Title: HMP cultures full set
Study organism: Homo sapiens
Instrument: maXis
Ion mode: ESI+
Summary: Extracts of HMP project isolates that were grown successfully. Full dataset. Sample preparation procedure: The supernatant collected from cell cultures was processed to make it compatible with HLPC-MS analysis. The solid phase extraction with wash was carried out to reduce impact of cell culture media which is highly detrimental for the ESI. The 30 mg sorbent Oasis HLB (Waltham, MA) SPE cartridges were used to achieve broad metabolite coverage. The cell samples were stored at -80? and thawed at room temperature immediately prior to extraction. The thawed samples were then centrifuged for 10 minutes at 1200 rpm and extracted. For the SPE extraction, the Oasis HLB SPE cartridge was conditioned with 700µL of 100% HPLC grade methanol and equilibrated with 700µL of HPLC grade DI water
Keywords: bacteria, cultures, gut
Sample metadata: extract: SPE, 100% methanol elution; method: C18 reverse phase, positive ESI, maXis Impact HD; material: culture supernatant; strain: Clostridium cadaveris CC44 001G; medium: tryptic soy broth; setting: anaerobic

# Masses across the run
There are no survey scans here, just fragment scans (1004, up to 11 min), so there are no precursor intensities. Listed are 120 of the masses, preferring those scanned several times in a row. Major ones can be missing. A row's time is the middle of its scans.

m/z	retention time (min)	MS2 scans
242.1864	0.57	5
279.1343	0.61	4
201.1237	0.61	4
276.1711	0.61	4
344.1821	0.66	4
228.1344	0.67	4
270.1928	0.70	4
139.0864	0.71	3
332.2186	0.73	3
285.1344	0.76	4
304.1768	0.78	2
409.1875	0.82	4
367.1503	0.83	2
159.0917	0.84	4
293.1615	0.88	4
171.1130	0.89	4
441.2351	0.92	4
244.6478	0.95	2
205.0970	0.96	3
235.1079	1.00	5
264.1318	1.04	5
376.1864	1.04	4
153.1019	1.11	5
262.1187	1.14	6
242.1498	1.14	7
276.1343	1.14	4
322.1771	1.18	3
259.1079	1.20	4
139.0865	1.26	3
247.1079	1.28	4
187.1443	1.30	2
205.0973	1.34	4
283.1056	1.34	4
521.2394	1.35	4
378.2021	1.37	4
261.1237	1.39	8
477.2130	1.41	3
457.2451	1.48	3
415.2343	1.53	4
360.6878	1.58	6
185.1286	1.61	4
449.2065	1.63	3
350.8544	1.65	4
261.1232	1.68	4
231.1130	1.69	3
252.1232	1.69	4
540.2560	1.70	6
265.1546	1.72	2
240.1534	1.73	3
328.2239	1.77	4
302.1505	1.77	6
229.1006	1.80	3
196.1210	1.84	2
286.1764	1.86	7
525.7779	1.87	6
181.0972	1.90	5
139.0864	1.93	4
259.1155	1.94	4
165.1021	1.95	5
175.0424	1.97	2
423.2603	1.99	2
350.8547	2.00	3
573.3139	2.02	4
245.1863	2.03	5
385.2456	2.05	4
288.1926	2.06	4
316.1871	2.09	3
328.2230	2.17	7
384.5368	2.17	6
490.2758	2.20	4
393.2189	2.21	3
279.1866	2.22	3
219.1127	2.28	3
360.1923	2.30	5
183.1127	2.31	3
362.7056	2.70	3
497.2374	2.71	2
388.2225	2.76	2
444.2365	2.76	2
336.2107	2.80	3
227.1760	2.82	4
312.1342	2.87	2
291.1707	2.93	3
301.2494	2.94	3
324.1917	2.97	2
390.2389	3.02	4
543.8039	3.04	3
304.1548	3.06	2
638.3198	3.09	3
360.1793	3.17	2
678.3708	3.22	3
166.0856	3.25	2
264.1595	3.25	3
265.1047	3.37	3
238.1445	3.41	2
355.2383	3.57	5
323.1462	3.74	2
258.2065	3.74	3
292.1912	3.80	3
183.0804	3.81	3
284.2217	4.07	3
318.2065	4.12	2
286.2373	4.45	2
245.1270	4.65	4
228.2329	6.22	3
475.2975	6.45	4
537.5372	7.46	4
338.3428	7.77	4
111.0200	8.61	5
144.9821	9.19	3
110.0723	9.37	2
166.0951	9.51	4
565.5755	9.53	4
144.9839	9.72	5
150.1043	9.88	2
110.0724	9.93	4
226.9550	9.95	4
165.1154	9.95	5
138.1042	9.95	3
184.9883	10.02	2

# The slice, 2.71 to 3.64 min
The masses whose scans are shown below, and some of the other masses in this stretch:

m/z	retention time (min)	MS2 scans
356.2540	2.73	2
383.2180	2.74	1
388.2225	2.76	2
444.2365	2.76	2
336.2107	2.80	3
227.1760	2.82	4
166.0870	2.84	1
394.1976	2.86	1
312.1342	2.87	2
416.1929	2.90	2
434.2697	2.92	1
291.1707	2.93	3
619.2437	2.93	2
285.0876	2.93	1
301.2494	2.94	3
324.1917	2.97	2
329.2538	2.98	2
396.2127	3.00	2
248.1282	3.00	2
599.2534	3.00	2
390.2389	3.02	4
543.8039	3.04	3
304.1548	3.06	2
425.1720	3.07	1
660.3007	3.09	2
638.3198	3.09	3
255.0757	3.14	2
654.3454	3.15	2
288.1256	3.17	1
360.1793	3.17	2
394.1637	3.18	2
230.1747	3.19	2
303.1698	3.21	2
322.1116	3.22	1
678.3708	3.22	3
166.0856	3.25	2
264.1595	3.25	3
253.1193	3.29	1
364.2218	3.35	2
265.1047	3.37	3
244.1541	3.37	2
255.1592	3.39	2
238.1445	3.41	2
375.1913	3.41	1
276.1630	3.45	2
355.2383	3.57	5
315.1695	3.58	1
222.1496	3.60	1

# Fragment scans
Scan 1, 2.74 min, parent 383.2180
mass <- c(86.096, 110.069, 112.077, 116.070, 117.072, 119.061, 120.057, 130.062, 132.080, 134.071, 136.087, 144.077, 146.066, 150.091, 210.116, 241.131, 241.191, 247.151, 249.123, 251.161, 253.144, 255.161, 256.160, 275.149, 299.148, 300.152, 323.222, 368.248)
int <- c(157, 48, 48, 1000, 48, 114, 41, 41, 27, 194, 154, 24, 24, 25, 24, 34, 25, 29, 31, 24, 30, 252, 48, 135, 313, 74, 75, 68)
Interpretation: Candidate ion formulas, none certain: C19H31N2O6+, score 0.23. Low-mass fragments fit 116.070 C5H10NO2+, 86.096 C5H12N+.

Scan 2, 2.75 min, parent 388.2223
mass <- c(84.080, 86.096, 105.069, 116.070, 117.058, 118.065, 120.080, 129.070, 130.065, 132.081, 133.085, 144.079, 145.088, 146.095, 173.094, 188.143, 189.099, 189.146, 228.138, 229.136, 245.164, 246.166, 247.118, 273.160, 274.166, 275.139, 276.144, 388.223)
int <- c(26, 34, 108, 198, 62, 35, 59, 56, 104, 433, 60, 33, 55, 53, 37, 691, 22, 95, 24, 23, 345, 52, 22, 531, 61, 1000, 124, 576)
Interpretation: C21H30N3O4+; most likely C21H29N3O4 as [M+H]+. No structure assigned. Estimated probability 0.77.
Annotated peaks: 388.223 precursor | 275.139 C15H19N2O3+ | 273.160 C16H21N2O2+ | 245.164 C15H21N2O+ | 188.143 C13H18N+ | 146.095 C10H12N+ | 132.081 C9H10N+ | 130.065 C9H8N+ | 129.070 C10H9+ | 120.080 C8H10N+ | 116.070 C5H10NO2+ | 105.069 C8H9+

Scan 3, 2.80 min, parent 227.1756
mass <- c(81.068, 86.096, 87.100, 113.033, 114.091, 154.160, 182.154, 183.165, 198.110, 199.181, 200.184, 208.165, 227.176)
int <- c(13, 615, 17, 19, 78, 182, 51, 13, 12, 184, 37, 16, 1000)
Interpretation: C12H23N2O2+; most likely C12H22N2O2 as [M+H]+. No structure assigned. Estimated probability 0.97. Class: Carboxylic acids and derivatives.
Annotated peaks: 227.176 precursor | 199.181 C11H23N2O+ (CO lost) | 182.154 C11H20NO+ (CH3NO lost) | 114.091 C6H12NO+ | 86.096 C5H12N+
Candidates for C12H22N2O2 [M+H]+, with the chance of each: 0.51 Cyclo(L-leucyl-leucyl), CC(C)CC1NC(=O)C(CC(C)C)NC1=O | 0.04 Cyclo-(Leu-Ile), CCC(C)C1N=C(O)C(CC(C)C)N=C1O | 0.45 none of these

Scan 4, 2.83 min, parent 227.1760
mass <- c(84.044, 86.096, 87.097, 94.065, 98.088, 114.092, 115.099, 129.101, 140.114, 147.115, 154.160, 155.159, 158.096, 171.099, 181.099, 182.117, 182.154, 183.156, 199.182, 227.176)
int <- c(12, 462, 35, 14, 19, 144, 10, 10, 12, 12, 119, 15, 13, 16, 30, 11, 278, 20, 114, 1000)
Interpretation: C12H23N2O2+; most likely C12H22N2O2 as [M+H]+. No structure assigned. Estimated probability 0.96. Class: Carboxylic acids and derivatives.
Annotated peaks: 227.176 precursor | 182.154 C11H20NO+ (CH3NO lost) | 154.160 C10H20N+ (C2H3NO2 lost) | 114.092 C6H12NO+ | 86.096 C5H12N+
Candidates for C12H22N2O2 [M+H]+, with the chance of each: 0.51 Cyclo(L-leucyl-leucyl), CC(C)CC1NC(=O)C(CC(C)C)NC1=O | 0.04 Cyclo-(Leu-Ile), CCC(C)C1N=C(O)C(CC(C)C)N=C1O | 0.45 none of these

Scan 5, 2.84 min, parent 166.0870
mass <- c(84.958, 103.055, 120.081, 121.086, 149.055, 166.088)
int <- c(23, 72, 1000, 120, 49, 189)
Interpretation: Best ion formula, uncertain: C9H12NO2+. A better scan would help confirm this. Estimated probability 0.78.
Annotated peaks: 166.088 precursor | 120.081 C8H10N+ (CH2O2 lost)
Candidates, with the chance of each: 0.21 Cinnamic acid, O=C(O)C=Cc1ccccc1 as [M+NH4]+ | 0.05 Phenylalanine, NC(Cc1ccccc1)C(=O)O as [M+H]+ | 0.74 none of these

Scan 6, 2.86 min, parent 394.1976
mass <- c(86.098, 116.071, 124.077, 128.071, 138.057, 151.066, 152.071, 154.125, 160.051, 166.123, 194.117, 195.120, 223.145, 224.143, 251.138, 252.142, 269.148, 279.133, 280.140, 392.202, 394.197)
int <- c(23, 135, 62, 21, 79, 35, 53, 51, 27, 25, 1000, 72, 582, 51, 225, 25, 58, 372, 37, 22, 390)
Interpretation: Candidate ion formulas, none certain: C19H28N3O6+, score 0.49. Low-mass fragments fit 124.077 C7H10NO+, 116.071 C5H10NO2+.

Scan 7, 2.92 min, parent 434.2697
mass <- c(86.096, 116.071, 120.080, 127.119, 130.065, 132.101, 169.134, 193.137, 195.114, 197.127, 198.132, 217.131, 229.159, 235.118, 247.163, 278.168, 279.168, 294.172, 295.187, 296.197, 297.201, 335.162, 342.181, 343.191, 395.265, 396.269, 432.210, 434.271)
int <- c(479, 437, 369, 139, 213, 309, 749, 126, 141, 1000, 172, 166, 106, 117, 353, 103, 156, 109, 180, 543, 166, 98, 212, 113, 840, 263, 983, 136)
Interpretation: Low-mass fragments fit 169.134 C9H17N2O+, 130.065 C9H8N+, 120.080 C8H10N+, 116.071 C5H10NO2+, 86.096 C5H12N+.

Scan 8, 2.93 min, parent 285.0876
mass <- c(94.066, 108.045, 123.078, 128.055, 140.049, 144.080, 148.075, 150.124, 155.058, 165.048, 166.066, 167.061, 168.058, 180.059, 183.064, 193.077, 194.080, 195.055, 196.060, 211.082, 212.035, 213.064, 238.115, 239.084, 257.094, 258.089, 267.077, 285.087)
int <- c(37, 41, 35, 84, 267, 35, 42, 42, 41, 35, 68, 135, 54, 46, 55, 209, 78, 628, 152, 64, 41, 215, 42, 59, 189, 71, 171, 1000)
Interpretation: C15H13N2O4+; most likely C15H12N2O4 as [M+H]+. No structure assigned. Estimated probability 0.84.
Annotated peaks: 285.087 precursor | 267.077 C15H11N2O3+ (H2O lost) | 213.064 C12H9N2O2+ (C3H4O2 lost) | 195.055 C12H7N2O+ (C3H6O3 lost) | 167.061 C11H7N2+ | 166.066 C12H8N+ | 148.075 C9H10NO+ | 144.080 C10H10N+ | 140.049 C10H6N+ | 108.045 C6H6NO+ | 94.066 C6H8N+
Candidates for C15H12N2O4 [M+H]+, with the chance of each: 0.11 CC(O)C(=O)c1nc(C(=O)O)cc2c1[nH]c1ccccc12 (in silico) | 0.07 1-(2-carboxyethyl)-3-carboxy-beta-carboline, O=C(O)CCc1nc(C(=O)O)cc2c1[nH]c1ccccc12 | 0.05 Griseoluteic acid, COc1ccc(CO)c2nc3cccc(C(=O)O)c3nc12 | 0.03 O=C(O)c1cc2c([nH]c3ccccc32)c(C(=O)CCO)n1 (in silico) | 0.74 none of these

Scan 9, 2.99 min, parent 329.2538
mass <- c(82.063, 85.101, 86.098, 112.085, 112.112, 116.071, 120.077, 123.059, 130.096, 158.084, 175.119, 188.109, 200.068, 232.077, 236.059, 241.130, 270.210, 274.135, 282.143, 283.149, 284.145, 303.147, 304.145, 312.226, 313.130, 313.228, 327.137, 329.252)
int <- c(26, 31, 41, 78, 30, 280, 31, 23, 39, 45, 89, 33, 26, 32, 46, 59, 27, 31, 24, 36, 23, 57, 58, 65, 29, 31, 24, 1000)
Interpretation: C16H33N4O3+; most likely C16H32N4O3 as [M+H]+. No structure assigned. A better scan would help confirm this. Estimated probability 0.75.
Annotated peaks: 329.252 precursor | 312.226 C16H30N3O3+ (NH3 lost) | 175.119 C6H15N4O2+ | 158.084 C10H10N2+• | 120.077 C3H10N3O2+ | 116.071 C5H10NO2+ | 112.112 C7H14N+ | 85.101 C6H13+
Candidates for C16H32N4O3 [M+H]+, with the chance of each: 0.09 C10:0 N-Acyl Arginine, CCCCCCCCCC(=O)NC(CCCNC(=N)N)C(=O)O (in silico) | 0.91 none of these

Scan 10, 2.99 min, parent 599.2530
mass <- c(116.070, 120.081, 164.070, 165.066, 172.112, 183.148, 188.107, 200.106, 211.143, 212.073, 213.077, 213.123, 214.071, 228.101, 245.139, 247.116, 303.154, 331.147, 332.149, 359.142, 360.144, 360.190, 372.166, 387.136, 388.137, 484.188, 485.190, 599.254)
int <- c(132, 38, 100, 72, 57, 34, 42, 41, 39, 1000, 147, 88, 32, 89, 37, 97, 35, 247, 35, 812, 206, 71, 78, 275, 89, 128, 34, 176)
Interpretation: Low-mass fragments fit 172.112 C12H14N+, 116.070 C5H10NO2+.

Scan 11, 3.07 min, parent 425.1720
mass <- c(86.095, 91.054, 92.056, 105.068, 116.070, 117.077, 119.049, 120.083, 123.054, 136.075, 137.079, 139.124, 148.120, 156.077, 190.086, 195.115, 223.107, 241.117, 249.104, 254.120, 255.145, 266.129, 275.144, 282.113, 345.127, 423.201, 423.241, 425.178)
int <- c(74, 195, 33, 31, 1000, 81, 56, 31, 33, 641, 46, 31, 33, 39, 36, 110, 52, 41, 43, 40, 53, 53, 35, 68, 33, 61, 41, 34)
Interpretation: C23H25N2O6+; most likely C23H24N2O6 as [M+H]+. No structure assigned. Estimated probability 0.82. Class: Carboxylic acids and derivatives.
Annotated peaks: 282.113 C17H16NO3+ | 249.104 C16H13N2O+ | 241.117 C11H17N2O4+ | 223.107 C11H15N2O3+ | 195.115 C15H15+ | 136.075 C8H10NO+ | 119.049 C8H7O+ | 116.070 C5H10NO2+ | 91.054 C7H7+ | 86.095 C5H12N+
Candidates for C23H24N2O6 [M+H]+, with the chance of each: 0.19 O=C(Cc1ccccc1)C(=O)NC(Cc1ccc(O)cc1)C(=O)N1CCCC1C(=O)O (in silico) | 0.81 none of these

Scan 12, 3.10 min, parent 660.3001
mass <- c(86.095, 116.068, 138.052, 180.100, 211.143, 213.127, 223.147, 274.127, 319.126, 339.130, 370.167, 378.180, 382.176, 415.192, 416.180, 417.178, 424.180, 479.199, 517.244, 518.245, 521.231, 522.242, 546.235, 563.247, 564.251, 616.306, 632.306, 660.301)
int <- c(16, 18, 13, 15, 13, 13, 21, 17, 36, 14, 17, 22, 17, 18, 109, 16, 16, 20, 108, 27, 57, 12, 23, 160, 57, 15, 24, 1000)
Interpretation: C33H43N5NaO8+; most likely C33H43N5O8 as [M+Na]+. No structure assigned. Estimated probability 0.77.
Annotated peaks: 660.301 precursor | 632.306 C32H43N5NaO7+ (CO lost) | 616.306 C32H43N5NaO6+ (CO2 lost) | 223.147 C17H19+ | 213.127 C15H17O+ | 211.143 C11H19N2O2+ | 180.100 C8H15NNaO2+ | 138.052 C5H9NNaO2+

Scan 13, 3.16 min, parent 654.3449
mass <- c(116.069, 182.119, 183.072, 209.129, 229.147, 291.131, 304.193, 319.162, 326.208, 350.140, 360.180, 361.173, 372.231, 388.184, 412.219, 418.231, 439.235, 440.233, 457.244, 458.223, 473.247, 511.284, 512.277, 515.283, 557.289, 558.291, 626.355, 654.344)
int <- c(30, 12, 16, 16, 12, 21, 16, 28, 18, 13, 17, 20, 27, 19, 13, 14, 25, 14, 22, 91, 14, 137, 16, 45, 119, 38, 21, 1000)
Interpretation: C32H49N5NaO8+; most likely C32H49N5O8 as [M+Na]+. No structure assigned. Estimated probability 0.81. Class: Carboxylic acids and derivatives. A better scan would help confirm this.
Annotated peaks: 654.344 precursor | 626.355 C31H49N5NaO7+ (CO lost) | 557.289 C27H42N4NaO7+ (C5H7NO lost) | 116.069 C5H10NO2+

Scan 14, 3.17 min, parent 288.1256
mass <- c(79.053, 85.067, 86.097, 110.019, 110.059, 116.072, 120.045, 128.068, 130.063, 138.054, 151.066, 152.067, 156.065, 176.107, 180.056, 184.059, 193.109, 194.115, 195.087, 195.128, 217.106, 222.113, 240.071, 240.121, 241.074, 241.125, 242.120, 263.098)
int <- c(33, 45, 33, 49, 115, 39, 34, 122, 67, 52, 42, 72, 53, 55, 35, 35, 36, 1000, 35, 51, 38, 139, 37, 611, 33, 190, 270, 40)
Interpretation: C13H22NO4S+; most likely C13H21NO4S as [M+H]+. No structure assigned.

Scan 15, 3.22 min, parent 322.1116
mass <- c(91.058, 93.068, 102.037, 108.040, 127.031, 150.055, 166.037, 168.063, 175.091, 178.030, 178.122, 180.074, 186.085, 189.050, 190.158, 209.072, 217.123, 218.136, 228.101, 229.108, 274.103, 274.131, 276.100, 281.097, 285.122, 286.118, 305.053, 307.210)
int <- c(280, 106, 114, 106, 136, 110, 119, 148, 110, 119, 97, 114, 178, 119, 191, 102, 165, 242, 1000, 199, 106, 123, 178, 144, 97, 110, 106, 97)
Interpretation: C16H20NO4S+; most likely C16H19NO4S as [M+H]+. No structure assigned. A better scan would help confirm this. Estimated probability 0.76.
Annotated peaks: 229.108 C14H15NO2+• | 228.101 C14H14NO2+ (C2H6O2S lost) | 217.123 C14H17O2+ | 190.158 C13H20N+ | 178.122 C11H16NO+ | 150.055 C8H8NO2+ | 102.037 C4H8NS+ | 91.058 C4H11S+
Candidates for C16H19NO4S [M+H]+, with the chance of each: 0.28 CSCCC(C(=O)O)N1C(=O)C2C3C=CC(C4CC34)C2C1=O | 0.72 none of these

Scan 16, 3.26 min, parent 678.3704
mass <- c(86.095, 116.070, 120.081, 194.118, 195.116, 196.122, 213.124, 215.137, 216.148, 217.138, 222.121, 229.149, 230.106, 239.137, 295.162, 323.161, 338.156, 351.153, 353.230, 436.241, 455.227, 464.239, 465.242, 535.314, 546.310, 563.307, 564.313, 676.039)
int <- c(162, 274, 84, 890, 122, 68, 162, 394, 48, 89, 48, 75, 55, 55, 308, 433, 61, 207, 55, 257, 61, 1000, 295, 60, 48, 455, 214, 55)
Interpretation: Best ion formula, uncertain: C33H52N5O10+. Estimated probability 0.82.
Annotated peaks: 563.307 C28H43N4O8+ | 464.239 C23H34N3O7+ | 351.153 C17H23N2O6+ | 338.156 C12H24N3O8+ | 216.148 C13H18N3+ | 215.137 C10H19N2O3+ | 213.124 C10H17N2O3+ | 195.116 C15H15+ | 194.118 C11H16NO2+ | 120.081 C8H10N+ | 116.070 C5H10NO2+ | 86.095 C5H12N+

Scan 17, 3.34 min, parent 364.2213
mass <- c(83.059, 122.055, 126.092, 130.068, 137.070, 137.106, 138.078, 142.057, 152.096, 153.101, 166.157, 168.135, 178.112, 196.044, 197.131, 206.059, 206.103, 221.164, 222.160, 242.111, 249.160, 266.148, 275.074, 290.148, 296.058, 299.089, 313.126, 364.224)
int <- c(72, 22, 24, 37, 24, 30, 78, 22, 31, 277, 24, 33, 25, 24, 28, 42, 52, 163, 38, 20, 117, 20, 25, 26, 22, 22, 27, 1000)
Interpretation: Low-mass fragments fit 126.092 C7H12NO+.

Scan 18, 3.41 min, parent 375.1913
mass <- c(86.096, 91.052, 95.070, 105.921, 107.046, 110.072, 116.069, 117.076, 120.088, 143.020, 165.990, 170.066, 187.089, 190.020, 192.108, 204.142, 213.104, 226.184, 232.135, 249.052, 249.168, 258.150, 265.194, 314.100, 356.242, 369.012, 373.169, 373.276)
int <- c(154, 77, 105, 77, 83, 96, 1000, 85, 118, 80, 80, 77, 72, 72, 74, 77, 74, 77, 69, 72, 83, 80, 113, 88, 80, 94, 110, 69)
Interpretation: C20H27N2O5+; most likely C20H26N2O5 as [M+H]+. No structure assigned.

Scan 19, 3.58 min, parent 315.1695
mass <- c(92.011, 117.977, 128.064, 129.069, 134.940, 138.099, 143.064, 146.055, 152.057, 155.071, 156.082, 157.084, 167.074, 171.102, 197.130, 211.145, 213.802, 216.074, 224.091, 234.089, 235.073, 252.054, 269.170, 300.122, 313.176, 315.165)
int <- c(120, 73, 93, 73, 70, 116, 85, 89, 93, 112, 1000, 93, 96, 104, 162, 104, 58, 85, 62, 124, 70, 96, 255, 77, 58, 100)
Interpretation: C18H23N2O3+; most likely C18H22N2O3 as [M+H]+. No structure assigned.

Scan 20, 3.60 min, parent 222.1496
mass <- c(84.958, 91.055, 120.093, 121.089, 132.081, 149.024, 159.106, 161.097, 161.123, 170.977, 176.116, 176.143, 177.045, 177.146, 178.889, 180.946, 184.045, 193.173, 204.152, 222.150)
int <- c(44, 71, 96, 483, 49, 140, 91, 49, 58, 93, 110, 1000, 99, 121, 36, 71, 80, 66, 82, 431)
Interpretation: Composition C13H20NO2+; not identified further. Estimated probability 0.98. Class: Carboxylic acids and derivatives. A better scan would help confirm this.
Annotated peaks: 222.150 precursor | 176.143 C12H18N+ (CH2O2 lost) | 132.081 C9H10N+ (C4H10O2 lost) | 121.089 C8H11N+• | 91.055 C7H7+

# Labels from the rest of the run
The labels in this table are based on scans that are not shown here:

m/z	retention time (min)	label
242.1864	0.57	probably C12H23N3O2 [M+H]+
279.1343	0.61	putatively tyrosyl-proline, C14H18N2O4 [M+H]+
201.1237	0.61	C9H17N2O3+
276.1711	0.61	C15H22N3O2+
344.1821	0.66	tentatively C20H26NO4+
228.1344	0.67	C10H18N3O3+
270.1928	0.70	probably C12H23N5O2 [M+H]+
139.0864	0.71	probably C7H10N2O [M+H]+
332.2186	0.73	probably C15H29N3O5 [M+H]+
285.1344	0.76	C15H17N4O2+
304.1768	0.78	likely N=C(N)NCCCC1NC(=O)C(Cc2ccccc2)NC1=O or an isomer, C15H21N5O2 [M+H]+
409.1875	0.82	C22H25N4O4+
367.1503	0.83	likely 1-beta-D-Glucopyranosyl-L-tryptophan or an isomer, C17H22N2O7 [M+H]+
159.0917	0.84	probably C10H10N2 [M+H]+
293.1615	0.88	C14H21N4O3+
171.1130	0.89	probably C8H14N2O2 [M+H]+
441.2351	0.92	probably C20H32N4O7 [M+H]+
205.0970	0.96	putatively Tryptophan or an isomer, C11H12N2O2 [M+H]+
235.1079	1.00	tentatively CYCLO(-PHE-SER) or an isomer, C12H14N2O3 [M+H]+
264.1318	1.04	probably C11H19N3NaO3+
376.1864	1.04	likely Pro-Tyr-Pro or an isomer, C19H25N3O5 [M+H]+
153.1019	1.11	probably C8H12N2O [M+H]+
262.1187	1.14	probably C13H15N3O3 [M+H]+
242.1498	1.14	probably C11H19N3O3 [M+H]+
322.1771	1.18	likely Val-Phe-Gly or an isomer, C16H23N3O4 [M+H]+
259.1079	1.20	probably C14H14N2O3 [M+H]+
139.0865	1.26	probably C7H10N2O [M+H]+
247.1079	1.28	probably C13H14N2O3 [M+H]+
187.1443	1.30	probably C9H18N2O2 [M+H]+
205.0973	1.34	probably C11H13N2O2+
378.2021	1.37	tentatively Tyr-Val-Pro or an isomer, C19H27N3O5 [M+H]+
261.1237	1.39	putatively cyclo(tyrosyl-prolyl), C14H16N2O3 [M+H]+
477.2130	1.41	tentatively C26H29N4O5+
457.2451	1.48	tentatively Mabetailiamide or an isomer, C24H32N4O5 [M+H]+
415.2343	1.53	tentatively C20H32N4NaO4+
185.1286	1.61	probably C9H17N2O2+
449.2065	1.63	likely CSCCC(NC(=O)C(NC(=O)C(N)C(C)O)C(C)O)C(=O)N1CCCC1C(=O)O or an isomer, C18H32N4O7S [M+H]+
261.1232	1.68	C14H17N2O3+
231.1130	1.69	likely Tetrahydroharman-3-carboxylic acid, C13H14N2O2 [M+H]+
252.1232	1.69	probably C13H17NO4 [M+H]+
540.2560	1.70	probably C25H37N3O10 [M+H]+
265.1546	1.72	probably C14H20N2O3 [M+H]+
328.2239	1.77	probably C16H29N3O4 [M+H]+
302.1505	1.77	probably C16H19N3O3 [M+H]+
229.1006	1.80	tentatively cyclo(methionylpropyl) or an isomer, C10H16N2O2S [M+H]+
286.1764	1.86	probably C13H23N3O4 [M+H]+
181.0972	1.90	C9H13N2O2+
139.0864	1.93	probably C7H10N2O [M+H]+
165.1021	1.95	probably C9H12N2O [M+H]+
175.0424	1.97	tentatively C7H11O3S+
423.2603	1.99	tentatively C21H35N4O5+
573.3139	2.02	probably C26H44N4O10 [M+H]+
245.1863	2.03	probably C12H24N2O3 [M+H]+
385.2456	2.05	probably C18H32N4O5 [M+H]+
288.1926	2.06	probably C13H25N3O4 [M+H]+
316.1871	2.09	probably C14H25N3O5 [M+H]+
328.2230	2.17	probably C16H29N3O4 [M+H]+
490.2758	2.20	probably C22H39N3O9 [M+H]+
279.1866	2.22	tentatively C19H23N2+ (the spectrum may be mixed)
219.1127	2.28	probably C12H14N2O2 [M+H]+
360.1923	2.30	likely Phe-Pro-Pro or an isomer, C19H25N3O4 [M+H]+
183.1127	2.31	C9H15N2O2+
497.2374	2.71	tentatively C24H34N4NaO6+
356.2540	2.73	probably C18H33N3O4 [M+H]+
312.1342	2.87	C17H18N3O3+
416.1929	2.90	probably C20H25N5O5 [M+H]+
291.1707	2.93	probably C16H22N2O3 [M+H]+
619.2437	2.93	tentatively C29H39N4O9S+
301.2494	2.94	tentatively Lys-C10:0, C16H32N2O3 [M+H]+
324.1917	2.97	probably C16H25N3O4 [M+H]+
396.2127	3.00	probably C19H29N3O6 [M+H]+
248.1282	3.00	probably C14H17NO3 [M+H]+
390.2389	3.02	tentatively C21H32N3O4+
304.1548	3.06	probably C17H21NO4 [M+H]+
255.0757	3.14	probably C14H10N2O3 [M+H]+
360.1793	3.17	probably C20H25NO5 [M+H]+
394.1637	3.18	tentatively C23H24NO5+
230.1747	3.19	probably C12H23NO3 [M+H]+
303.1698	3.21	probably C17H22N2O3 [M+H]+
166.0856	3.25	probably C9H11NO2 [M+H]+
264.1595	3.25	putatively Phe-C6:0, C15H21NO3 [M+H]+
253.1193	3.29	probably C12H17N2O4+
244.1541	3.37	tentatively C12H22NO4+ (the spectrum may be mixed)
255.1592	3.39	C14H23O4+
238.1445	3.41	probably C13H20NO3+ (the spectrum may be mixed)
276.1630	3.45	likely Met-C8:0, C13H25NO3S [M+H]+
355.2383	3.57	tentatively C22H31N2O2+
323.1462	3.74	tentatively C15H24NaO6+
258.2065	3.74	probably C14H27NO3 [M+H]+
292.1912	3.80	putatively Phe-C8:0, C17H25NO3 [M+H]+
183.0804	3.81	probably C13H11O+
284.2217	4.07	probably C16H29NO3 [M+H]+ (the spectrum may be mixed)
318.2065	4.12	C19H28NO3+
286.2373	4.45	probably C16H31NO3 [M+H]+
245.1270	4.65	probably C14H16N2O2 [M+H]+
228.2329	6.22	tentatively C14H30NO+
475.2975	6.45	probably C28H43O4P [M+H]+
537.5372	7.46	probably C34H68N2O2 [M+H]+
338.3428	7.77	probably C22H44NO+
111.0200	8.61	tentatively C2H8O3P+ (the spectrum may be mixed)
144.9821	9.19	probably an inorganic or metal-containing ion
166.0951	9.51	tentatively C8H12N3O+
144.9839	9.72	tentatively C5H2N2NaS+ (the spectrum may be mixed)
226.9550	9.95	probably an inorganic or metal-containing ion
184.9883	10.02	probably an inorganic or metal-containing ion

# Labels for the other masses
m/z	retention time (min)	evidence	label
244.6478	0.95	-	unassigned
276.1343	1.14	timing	probably [M+NH4]+ of the molecule that gives 259.1079 (C14H14N2O3)
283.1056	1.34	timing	probably [M+Na]+ of the molecule that gives 261.1237 (putatively cyclo(tyrosyl-prolyl))
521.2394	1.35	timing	probably [2M+H]+ of the molecule that gives 261.1237 (putatively cyclo(tyrosyl-prolyl))
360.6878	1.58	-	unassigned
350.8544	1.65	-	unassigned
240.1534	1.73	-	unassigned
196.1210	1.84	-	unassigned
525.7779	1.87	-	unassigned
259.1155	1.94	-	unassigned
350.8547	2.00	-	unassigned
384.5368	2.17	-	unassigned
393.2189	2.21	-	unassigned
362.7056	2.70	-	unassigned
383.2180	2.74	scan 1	unassigned
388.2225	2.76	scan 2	probably C21H29N3O4 [M+H]+
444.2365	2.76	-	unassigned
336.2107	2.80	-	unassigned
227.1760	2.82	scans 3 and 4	probably C12H22N2O2 [M+H]+
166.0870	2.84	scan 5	tentatively C9H12NO2+
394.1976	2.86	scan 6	unassigned
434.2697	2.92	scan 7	unassigned
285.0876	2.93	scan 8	probably C15H12N2O4 [M+H]+
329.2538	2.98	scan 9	probably C16H32N4O3 [M+H]+
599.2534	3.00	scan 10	unassigned
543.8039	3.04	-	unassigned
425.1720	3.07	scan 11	probably C23H24N2O6 [M+H]+
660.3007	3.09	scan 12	probably C33H43N5O8 [M+Na]+
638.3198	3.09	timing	probably [M+H]+ of the molecule that gives 660.3007 (C33H43N5O8)
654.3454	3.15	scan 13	probably C32H49N5O8 [M+Na]+
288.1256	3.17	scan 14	probably C13H21NO4S [M+H]+
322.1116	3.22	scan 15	probably C16H19NO4S [M+H]+
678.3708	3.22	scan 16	tentatively C33H52N5O10+
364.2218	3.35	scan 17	unassigned
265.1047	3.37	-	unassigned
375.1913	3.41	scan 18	probably C20H26N2O5 [M+H]+
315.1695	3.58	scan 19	probably C18H22N2O3 [M+H]+
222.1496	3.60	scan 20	probably C13H20NO2+
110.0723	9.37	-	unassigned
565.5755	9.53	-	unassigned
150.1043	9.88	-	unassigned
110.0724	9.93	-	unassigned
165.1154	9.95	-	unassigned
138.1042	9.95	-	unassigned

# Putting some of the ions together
- At 1.20 min, 2 masses probably come from one molecule, C14H14N2O3: 259.1079 [M+H]+ and 276.1343 [M+NH4]+.
- At 1.39 min, 3 masses probably come from one molecule, putatively cyclo(tyrosyl-prolyl) (C14H16N2O3): 261.1237 [M+H]+, 283.1056 [M+Na]+ and 521.2394 [2M+H]+.
- At 3.09 min, 2 masses probably come from one molecule, C33H43N5O8: 660.3007 [M+Na]+ and 638.3198 [M+H]+.